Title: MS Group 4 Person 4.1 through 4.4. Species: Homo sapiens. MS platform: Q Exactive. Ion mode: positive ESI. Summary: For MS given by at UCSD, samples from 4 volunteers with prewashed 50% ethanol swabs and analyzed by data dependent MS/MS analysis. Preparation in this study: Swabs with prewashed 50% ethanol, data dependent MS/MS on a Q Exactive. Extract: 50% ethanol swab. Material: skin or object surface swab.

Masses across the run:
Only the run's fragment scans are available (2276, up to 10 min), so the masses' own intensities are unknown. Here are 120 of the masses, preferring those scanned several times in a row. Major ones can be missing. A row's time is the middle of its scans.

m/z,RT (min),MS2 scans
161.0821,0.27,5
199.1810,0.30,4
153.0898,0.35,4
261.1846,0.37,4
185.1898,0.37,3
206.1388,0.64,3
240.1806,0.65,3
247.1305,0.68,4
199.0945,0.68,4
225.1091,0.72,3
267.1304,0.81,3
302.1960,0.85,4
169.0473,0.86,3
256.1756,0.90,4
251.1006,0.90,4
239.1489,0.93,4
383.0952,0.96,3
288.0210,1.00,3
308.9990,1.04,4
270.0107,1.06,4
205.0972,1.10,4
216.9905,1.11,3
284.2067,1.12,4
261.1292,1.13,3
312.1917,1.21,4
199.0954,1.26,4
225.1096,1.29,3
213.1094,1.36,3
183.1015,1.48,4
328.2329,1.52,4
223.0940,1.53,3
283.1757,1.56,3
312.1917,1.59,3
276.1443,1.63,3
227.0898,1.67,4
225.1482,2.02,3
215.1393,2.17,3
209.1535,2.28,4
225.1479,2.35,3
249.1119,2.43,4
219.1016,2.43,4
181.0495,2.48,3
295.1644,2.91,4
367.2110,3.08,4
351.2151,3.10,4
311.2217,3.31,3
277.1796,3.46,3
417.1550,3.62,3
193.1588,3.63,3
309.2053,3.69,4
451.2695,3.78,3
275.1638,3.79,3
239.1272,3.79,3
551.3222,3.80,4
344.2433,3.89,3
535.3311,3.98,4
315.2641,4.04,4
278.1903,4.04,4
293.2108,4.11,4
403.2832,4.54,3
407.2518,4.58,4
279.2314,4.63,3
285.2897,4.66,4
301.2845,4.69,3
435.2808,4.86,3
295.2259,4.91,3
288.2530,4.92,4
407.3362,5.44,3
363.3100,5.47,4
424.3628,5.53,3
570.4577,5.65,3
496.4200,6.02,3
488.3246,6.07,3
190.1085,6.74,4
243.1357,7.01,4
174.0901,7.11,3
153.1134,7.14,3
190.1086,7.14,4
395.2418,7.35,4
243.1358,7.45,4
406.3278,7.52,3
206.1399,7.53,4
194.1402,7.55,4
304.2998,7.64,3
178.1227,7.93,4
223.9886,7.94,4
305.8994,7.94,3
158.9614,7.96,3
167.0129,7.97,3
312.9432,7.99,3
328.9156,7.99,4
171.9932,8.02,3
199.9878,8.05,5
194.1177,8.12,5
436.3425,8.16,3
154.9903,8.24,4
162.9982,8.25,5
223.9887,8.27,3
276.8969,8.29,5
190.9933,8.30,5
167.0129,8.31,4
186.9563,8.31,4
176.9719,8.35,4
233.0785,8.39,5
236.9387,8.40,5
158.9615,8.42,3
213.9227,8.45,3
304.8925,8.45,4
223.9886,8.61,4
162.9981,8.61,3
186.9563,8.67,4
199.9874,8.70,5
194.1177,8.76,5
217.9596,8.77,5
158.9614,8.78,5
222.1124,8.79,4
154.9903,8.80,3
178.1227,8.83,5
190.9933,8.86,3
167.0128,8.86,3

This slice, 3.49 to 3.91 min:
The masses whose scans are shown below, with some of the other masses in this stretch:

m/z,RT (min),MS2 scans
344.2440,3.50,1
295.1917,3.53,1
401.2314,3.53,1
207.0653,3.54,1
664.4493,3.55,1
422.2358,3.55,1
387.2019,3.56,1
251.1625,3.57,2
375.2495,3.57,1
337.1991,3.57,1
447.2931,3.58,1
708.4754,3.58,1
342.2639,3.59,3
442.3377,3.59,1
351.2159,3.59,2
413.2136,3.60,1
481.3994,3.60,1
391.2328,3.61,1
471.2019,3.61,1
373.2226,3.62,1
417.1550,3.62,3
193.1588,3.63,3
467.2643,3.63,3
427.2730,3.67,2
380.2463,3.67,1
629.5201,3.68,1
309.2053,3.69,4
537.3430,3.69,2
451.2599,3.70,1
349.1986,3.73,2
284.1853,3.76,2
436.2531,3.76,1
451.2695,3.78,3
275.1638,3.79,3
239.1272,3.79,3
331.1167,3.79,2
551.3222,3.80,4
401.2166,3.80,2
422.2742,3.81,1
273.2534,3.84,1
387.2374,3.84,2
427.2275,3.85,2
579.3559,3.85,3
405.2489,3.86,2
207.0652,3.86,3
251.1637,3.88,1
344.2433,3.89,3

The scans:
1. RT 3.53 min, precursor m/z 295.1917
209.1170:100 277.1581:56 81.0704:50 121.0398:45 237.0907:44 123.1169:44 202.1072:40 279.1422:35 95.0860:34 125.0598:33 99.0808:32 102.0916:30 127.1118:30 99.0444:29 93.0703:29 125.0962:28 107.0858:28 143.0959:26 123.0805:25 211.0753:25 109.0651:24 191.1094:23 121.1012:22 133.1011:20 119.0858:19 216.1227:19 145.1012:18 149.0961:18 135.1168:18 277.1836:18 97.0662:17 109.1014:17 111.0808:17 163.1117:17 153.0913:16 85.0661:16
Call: C17H27O4+; most likely C17H26O4 as [M+H]+. No structure assigned.
Fragment ions: 81.0704 C6H9+; 93.0703 C7H9+; 95.0860 C7H11+; 99.0444 C5H7O2+; 99.0808 C6H11O+; 107.0858 C8H11+; 109.0651 C7H9O+; 109.1014 C8H13+; 111.0808 C7H11O+; 119.0858 C9H11+; 121.1012 C9H13+; 123.0805 C8H11O+; 123.1169 C9H15+; 125.0598 C7H9O2+; 125.0962 C8H13O+; 127.1118 C8H15O+; 133.1011 C10H13+; 135.1168 C10H15+; 145.1012 C11H13+; 149.0961 C10H13O+; 153.0913 C9H13O2+; 163.1117 C11H15O+; 209.1170 C12H17O3+

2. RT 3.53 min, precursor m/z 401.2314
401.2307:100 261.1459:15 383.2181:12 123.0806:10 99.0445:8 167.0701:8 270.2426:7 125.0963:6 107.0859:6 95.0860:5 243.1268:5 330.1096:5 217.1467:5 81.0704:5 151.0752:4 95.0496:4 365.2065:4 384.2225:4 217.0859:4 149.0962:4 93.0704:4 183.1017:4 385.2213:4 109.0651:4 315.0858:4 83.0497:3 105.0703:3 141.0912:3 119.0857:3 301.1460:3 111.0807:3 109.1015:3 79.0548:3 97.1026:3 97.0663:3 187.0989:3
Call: By mass alone: 149.0962 C10H13O+, 141.0912 C8H13O2+, 125.0963 C8H13O+, 123.0806 C8H11O+, 119.0857 C9H11+, 111.0807 C7H11O+, 109.1015 C8H13+, 109.0651 C7H9O+, 107.0859 C8H11+, 105.0703 C8H9+, 99.0445 C5H7O2+, 95.0860 C7H11+, 95.0496 C6H7O+, 93.0704 C7H9+, 83.0497 C5H7O+, 81.0704 C6H9+, 79.0548 C6H7+.

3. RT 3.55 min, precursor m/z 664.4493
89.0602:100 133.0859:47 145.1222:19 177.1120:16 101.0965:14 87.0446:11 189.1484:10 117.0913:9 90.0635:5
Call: Tentative composition C30H66NO14+. This spectrum alone may not be enough to confirm it.
Ranked candidates for C30H62O14 [M+NH4]+: 10% CCCCOCCOCCOCCOCCOCCOCCOCCOCCOCCOCCOCCOCCOCCO (in silico); 90% other
Fragment ions: 87.0446 C4H7O2+; 89.0602 C4H9O2+; 101.0965 C6H13O+; 117.0913 C6H13O2+; 133.0859 C6H13O3+; 145.1222 C8H17O2+; 177.1120 C8H17O4+; 189.1484 C10H21O3+

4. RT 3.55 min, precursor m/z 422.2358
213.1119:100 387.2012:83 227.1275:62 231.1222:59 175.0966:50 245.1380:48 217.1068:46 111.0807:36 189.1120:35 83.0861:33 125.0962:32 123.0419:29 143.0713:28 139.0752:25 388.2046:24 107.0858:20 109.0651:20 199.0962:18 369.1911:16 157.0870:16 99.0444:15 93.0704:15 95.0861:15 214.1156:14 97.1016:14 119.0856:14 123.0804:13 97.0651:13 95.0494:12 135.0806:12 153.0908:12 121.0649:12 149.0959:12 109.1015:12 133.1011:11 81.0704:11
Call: Tentative composition C19H36NO9+.
Fragment ions: 81.0704 C6H9+; 83.0861 C6H11+; 93.0704 C7H9+; 95.0494 C6H7O+; 95.0861 C7H11+; 97.0651 C6H9O+; 97.1016 C7H13+; 99.0444 C5H7O2+; 107.0858 C8H11+; 109.0651 C7H9O+; 109.1015 C8H13+; 111.0807 C7H11O+; 119.0856 C9H11+; 121.0649 C8H9O+; 123.0804 C8H11O+; 125.0962 C8H13O+; 133.1011 C10H13+; 135.0806 C9H11O+; 139.0752 C8H11O2+; 143.0713 C7H11O3+; 149.0959 C10H13O+; 153.0908 C9H13O2+; 157.0870 C8H13O3+; 175.0966 C8H15O4+; 189.1120 C9H17O4+; 199.0962 C10H15O4+; 213.1119 C11H17O4+; 217.1068 C10H17O5+; 227.1275 C12H19O4+; 231.1222 C11H19O5+; 245.1380 C12H21O5+; 369.1911 C19H29O7+; 387.2012 C19H31O8+

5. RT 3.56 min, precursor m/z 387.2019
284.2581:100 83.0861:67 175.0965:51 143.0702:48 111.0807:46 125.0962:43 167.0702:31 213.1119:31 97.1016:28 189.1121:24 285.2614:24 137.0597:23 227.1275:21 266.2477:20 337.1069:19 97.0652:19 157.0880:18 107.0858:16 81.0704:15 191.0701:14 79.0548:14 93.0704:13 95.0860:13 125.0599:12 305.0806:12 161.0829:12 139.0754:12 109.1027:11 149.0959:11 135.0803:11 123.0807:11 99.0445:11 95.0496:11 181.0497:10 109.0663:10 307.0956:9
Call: By mass alone: 125.0962 C8H13O+, 125.0599 C7H9O2+, 123.0807 C8H11O+, 111.0807 C7H11O+, 107.0858 C8H11+, 99.0445 C5H7O2+, 97.1016 C7H13+, 97.0652 C6H9O+, 95.0860 C7H11+, 95.0496 C6H7O+, 93.0704 C7H9+, 83.0861 C6H11+, 81.0704 C6H9+, 79.0548 C6H7+.

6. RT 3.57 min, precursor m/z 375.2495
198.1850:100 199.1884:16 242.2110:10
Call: Candidate ion formulas, none certain: C18H35N2O6+, score 0.38.

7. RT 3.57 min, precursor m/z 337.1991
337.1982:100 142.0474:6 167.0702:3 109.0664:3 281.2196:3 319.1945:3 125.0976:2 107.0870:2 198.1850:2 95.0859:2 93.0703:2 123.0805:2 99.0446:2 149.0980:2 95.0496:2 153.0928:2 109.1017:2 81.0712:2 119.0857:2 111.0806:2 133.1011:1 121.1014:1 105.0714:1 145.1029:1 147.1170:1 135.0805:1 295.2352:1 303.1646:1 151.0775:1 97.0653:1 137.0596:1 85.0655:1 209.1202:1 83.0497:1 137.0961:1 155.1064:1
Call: By mass alone: 147.1170 C11H15+, 137.0961 C9H13O+, 135.0805 C9H11O+, 133.1011 C10H13+, 123.0805 C8H11O+, 121.1014 C9H13+, 119.0857 C9H11+, 111.0806 C7H11O+, 109.1017 C8H13+, 99.0446 C5H7O2+, 97.0653 C6H9O+, 95.0859 C7H11+, 95.0496 C6H7O+, 93.0703 C7H9+, 85.0655 C5H9O+, 83.0497 C5H7O+.

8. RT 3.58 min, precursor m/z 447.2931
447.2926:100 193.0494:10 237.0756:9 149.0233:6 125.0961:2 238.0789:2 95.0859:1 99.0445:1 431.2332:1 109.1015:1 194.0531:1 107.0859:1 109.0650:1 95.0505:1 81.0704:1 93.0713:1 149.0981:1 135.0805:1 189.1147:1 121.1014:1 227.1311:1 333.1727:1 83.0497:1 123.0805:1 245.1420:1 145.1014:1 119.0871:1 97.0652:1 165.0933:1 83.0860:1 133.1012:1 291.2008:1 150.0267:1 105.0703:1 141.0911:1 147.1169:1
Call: The ion is C21H44NaO8+. Another ion of the same compound would help confirm this.

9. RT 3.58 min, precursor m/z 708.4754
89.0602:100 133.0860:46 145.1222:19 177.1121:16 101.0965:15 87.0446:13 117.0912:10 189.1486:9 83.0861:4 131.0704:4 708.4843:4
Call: By mass alone: 133.0860 C6H13O3+, 117.0912 C6H13O2+, 101.0965 C6H13O+, 89.0602 C4H9O2+, 87.0446 C4H7O2+.

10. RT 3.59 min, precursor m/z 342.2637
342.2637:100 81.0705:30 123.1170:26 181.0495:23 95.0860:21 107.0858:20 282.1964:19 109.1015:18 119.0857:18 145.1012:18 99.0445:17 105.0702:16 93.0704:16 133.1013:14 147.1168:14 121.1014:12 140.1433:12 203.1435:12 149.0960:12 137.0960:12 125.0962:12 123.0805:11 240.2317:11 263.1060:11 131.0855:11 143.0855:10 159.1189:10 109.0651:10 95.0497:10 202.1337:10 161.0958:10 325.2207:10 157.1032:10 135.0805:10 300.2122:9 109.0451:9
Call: Tentative composition C19H36NO4+.
Fragment ions: 81.0705 C6H9+; 93.0704 C7H9+; 95.0497 C6H7O+; 95.0860 C7H11+; 99.0445 C5H7O2+; 105.0702 C8H9+; 107.0858 C8H11+; 109.0651 C7H9O+; 109.1015 C8H13+; 119.0857 C9H11+; 121.1014 C9H13+; 123.0805 C8H11O+; 123.1170 C9H15+; 125.0962 C8H13O+; 131.0855 C10H11+; 133.1013 C10H13+; 135.0805 C9H11O+; 137.0960 C9H13O+; 140.1433 C9H18N+; 143.0855 C11H11+; 145.1012 C11H13+; 147.1168 C11H15+; 149.0960 C10H13O+; 161.0958 C11H13O+; 240.2317 C15H30NO+; 342.2637 C19H36NO4+ precursor

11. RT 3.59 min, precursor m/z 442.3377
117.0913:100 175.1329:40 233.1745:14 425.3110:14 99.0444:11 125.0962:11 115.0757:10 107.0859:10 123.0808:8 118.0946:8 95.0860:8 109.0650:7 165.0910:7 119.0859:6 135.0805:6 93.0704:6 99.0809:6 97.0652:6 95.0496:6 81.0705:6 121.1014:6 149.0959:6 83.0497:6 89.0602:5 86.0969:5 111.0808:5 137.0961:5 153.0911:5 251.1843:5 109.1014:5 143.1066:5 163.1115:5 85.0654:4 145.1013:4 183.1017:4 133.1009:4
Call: [M+NH4]+ of C21H44O8; probably PPG (7), CC(O)COC(C)COC(C)COC(C)COC(C)COC(C)COC(C)CO or a near isomer. Class: Organooxygen compounds.
Ranked candidates for C21H44O8 [M+NH4]+: 44% PPG (7), CC(O)COC(C)COC(C)COC(C)COC(C)COC(C)COC(C)CO; 10% OCCCOCCCOCCCOCCCOCCCOCCCOCCCO; 7% CC(O)COCC(C)OCC(C)OCC(C)OCC(C)OCC(C)OCC(C)O; 39% other
Fragment ions: 81.0705 C6H9+; 83.0497 C5H7O+; 85.0654 C5H9O+; 89.0602 C4H9O2+; 93.0704 C7H9+; 95.0496 C6H7O+; 95.0860 C7H11+; 97.0652 C6H9O+; 99.0444 C5H7O2+; 99.0809 C6H11O+; 107.0859 C8H11+; 109.0650 C7H9O+; 109.1014 C8H13+; 111.0808 C7H11O+; 115.0757 C6H11O2+; 117.0913 C6H13O2+; 119.0859 C9H11+; 121.1014 C9H13+; 123.0808 C8H11O+; 125.0962 C8H13O+; 133.1009 C10H13+; 135.0805 C9H11O+; 137.0961 C9H13O+; 143.1066 C8H15O2+; 145.1013 C11H13+; 149.0959 C10H13O+; 153.0911 C9H13O2+; 163.1115 C11H15O+; 165.0910 C10H13O2+; 175.1329 C9H19O3+; 183.1017 C10H15O3+; 233.1745 C12H25O4+; 425.3110 C21H45O8+

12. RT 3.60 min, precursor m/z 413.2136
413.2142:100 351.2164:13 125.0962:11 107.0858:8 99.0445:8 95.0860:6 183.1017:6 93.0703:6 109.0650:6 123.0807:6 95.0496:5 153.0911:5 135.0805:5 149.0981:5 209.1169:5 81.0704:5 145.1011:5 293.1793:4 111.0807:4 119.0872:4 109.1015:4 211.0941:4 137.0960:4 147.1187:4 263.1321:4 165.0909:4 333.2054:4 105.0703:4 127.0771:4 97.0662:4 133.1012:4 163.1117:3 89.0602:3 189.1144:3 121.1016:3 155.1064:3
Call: Tentative composition C19H34NaO8+. Another ion of the same compound would help confirm this.
Fragment ions: 81.0704 C6H9+; 89.0602 C4H9O2+; 93.0703 C7H9+; 95.0496 C6H7O+; 95.0860 C7H11+; 99.0445 C5H7O2+; 105.0703 C8H9+; 107.0858 C8H11+; 109.0650 C7H9O+; 109.1015 C8H13+; 111.0807 C7H11O+; 121.1016 C9H13+; 123.0807 C8H11O+; 125.0962 C8H13O+; 133.1012 C10H13+; 135.0805 C9H11O+; 137.0960 C9H13O+; 145.1011 C11H13+; 153.0911 C9H13O2+; 155.1064 C9H15O2+; 163.1117 C11H15O+; 165.0909 C10H13O2+; 183.1017 C10H15O3+; 209.1169 C12H17O3+; 211.0941 C9H16NaO4+; 333.2054 C18H30NaO4+; 413.2142 C19H34NaO8+ precursor

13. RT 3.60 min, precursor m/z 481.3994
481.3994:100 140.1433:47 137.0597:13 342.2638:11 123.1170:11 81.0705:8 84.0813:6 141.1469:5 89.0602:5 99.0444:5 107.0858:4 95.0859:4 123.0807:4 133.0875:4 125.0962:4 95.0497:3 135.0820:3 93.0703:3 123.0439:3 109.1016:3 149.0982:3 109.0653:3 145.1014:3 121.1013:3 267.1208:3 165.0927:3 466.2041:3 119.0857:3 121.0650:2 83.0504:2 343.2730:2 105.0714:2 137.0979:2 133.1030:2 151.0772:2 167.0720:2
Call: C28H53N2O4+; most likely C28H52N2O4 as [M+H]+. No structure assigned. Class: Fatty Acyls.
Ranked candidates for C28H52N2O4 [M+H]+: 16% Bis(2,2,6,6-tetramethyl-4-piperidyl)sebacate, CC1(C)CC(OC(=O)CCCCCCCCC(=O)OC2CC(C)(C)NC(C)(C)C2)CC(C)(C)N1; 4% CC1(C)CC(OC(=O)C(CCCCCCCC(=O)O)C2CC(C)(C)NC(C)(C)C2)CC(C)(C)N1; 3% bis(2,2,4,6-tetramethylpiperidin-4-yl) decanedioate, CC1CC(C)(OC(=O)CCCCCCCCC(=O)OC2(C)CC(C)NC(C)(C)C2)CC(C)(C)N1; 3% bis(2,2,6,6-tetramethylpiperidin-3-yl) decanedioate, CC1(C)CCC(OC(=O)CCCCCCCCC(=O)OC2CCC(C)(C)NC2(C)C)C(C)(C)N1; 74% other
Fragment ions: 81.0705 C6H9+; 84.0813 C5H10N+; 93.0703 C7H9+; 95.0497 C6H7O+; 95.0859 C7H11+; 99.0444 C5H7O2+; 107.0858 C8H11+; 109.0653 C7H9O+; 109.1016 C8H13+; 119.0857 C9H11+; 121.0650 C8H9O+; 121.1013 C9H13+; 123.0439 C7H7O2+; 123.0807 C8H11O+; 123.1170 C9H15+; 125.0962 C8H13O+; 137.0597 C8H9O2+; 140.1433 C9H18N+; 145.1014 C11H13+; 342.2638 C19H36NO4+; 481.3994 C28H53N2O4+ precursor

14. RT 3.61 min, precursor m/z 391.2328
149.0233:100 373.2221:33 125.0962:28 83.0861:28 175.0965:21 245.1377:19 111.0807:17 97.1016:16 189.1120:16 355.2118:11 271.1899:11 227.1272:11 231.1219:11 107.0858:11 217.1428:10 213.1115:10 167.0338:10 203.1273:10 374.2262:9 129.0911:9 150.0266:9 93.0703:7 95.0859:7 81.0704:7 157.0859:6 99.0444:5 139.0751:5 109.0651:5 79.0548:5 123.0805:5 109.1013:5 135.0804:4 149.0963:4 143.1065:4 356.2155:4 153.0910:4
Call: Tentative composition C19H35O8+.
Fragment ions: 79.0548 C6H7+; 81.0704 C6H9+; 83.0861 C6H11+; 93.0703 C7H9+; 95.0859 C7H11+; 97.1016 C7H13+; 99.0444 C5H7O2+; 107.0858 C8H11+; 109.0651 C7H9O+; 109.1013 C8H13+; 111.0807 C7H11O+; 123.0805 C8H11O+; 125.0962 C8H13O+; 129.0911 C7H13O2+; 135.0804 C9H11O+; 139.0751 C8H11O2+; 143.1065 C8H15O2+; 149.0233 C8H5O3+; 149.0963 C10H13O+; 153.0910 C9H13O2+; 157.0859 C8H13O3+; 167.0338 C8H7O4+; 175.0965 C8H15O4+; 189.1120 C9H17O4+; 203.1273 C10H19O4+; 213.1115 C11H17O4+; 217.1428 C11H21O4+; 227.1272 C12H19O4+; 245.1377 C12H21O5+; 271.1899 C15H27O4+; 355.2118 C19H31O6+; 373.2221 C19H33O7+

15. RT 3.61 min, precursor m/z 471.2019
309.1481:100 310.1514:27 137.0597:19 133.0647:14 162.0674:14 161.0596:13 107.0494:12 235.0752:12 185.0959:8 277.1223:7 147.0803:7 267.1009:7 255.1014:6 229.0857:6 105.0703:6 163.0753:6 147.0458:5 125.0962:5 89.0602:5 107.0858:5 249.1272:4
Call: Tentative composition C26H31O8+.
Fragment ions: 89.0602 C4H9O2+; 105.0703 C8H9+; 107.0494 C7H7O+; 107.0858 C8H11+; 125.0962 C8H13O+; 133.0647 C9H9O+; 137.0597 C8H9O2+; 147.0803 C10H11O+; 161.0596 C10H9O2+; 162.0674 C10H10O2+•; 163.0753 C10H11O2+; 185.0959 C13H13O+; 229.0857 C14H13O3+; 235.0752 C16H11O2+; 249.1272 C18H17O+; 255.1014 C16H15O3+; 267.1009 C17H15O3+; 277.1223 C19H17O2+; 309.1481 C20H21O3+

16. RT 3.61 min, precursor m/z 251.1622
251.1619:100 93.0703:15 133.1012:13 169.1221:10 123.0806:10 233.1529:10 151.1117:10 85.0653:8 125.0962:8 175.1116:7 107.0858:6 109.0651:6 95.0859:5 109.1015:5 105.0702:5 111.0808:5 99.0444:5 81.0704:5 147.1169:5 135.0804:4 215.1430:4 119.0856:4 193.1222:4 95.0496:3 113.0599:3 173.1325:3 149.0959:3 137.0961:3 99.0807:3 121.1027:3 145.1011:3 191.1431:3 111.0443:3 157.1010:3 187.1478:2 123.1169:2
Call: Neutral losses: H2O to 233.1529. By mass alone: 147.1169 C11H15+, 145.1011 C11H13+, 135.0804 C9H11O+, 133.1012 C10H13+, 125.0962 C8H13O+, 123.1169 C9H15+, 113.0599 C6H9O2+, 111.0808 C7H11O+, 109.1015 C8H13+, 99.0807 C6H11O+, 99.0444 C5H7O2+, 95.0859 C7H11+, 85.0653 C5H9O+, 81.0704 C6H9+.

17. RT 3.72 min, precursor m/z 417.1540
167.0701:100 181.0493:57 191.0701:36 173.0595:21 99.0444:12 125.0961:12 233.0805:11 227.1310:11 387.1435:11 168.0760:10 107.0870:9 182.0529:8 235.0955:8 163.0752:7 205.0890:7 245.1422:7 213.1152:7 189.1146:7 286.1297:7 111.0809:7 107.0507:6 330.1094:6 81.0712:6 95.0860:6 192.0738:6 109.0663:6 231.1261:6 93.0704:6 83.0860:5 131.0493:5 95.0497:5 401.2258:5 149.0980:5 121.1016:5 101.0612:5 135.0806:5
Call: The ion is C22H25O8+.
Fragment ions: 83.0860 C6H11+; 93.0704 C7H9+; 95.0497 C6H7O+; 95.0860 C7H11+; 99.0444 C5H7O2+; 111.0809 C7H11O+; 121.1016 C9H13+; 125.0961 C8H13O+; 131.0493 C9H7O+; 135.0806 C9H11O+; 163.0752 C10H11O2+; 167.0701 C9H11O3+; 173.0595 C11H9O2+; 181.0493 C9H9O4+; 191.0701 C11H11O3+; 233.0805 C13H13O4+; 387.1435 C21H23O7+

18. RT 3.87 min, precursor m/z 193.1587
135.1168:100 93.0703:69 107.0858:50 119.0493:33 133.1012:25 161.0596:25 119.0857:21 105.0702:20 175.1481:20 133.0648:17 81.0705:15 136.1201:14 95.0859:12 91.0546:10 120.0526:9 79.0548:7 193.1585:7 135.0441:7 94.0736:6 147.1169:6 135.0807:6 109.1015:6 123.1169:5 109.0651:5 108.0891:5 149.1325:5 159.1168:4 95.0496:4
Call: C13H21O+; most likely C13H20O as [M+H]+. No structure assigned.
Ranked candidates for C13H20O [M+H]+: 10% Ionone, CC(=O)C=CC1C(C)=CCCC1(C)C; 5% 1-(3-methyl-6-prop-1-en-2-ylcyclohex-2-en-1-yl)propan-2-one, C=C(C)C1CCC(C)=CC1CC(C)=O; 4% pseudoionone, CC(=O)C=CC=C(C)CCC=C(C)C; 81% other
Fragment ions: 79.0548 C6H7+; 81.0705 C6H9+; 91.0546 C7H7+; 93.0703 C7H9+; 95.0496 C6H7O+; 95.0859 C7H11+; 105.0702 C8H9+; 107.0858 C8H11+; 109.0651 C7H9O+; 109.1015 C8H13+; 119.0857 C9H11+; 123.1169 C9H15+; 133.1012 C10H13+; 135.0807 C9H11O+; 135.1168 C10H15+; 147.1169 C11H15+; 149.1325 C11H17+; 159.1168 C12H15+; 175.1481 C13H19+; 193.1585 C13H21O+ precursor

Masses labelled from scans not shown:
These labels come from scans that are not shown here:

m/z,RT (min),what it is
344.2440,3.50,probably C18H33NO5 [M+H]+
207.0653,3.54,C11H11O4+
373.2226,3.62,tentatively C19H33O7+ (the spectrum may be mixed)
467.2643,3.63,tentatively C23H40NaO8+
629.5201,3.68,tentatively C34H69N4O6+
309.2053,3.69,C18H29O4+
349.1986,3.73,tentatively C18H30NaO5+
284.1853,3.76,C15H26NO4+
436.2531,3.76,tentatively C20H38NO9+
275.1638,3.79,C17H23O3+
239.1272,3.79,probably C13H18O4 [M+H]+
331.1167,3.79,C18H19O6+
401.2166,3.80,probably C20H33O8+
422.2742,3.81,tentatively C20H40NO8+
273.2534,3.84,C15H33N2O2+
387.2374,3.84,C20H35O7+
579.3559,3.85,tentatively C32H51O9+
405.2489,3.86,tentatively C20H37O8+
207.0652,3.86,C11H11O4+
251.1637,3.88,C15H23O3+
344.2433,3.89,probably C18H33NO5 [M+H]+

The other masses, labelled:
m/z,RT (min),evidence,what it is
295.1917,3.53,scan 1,probably C17H26O4 [M+H]+
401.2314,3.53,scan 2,no label
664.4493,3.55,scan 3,"tentatively C30H66NO14+, in a PEG-type series, so probably a contaminant"
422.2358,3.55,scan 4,tentatively C19H36NO9+
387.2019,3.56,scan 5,no label
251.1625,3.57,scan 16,no label
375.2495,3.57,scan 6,no label
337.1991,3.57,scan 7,no label
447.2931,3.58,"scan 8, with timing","probably [M+Na]+ of the molecule that gives 442.3377 (likely PPG (7) or an isomer), usually a lab contaminant"
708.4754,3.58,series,"likely an ethoxylated polymer, in a series with steps of C2H4O"
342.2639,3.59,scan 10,tentatively C19H36NO4+
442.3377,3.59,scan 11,"likely PPG (7) or an isomer, C21H44O8 [M+NH4]+, usually a lab contaminant"
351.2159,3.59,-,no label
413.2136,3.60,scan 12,tentatively C19H34NaO8+
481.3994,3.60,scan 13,probably C28H52N2O4 [M+H]+
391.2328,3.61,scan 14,tentatively C19H35O8+
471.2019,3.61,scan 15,tentatively C26H31O8+
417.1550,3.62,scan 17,C22H25O8+
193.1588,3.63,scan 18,probably C13H20O [M+H]+
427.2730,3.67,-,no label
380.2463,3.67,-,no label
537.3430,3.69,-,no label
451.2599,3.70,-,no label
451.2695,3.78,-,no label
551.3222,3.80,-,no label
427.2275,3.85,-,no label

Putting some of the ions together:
- At 3.59 min, 2 masses probably come from one molecule, likely PPG (7) or an isomer (C21H44O8), usually a lab contaminant: 442.3377 [M+NH4]+ and 447.2931 [M+Na]+.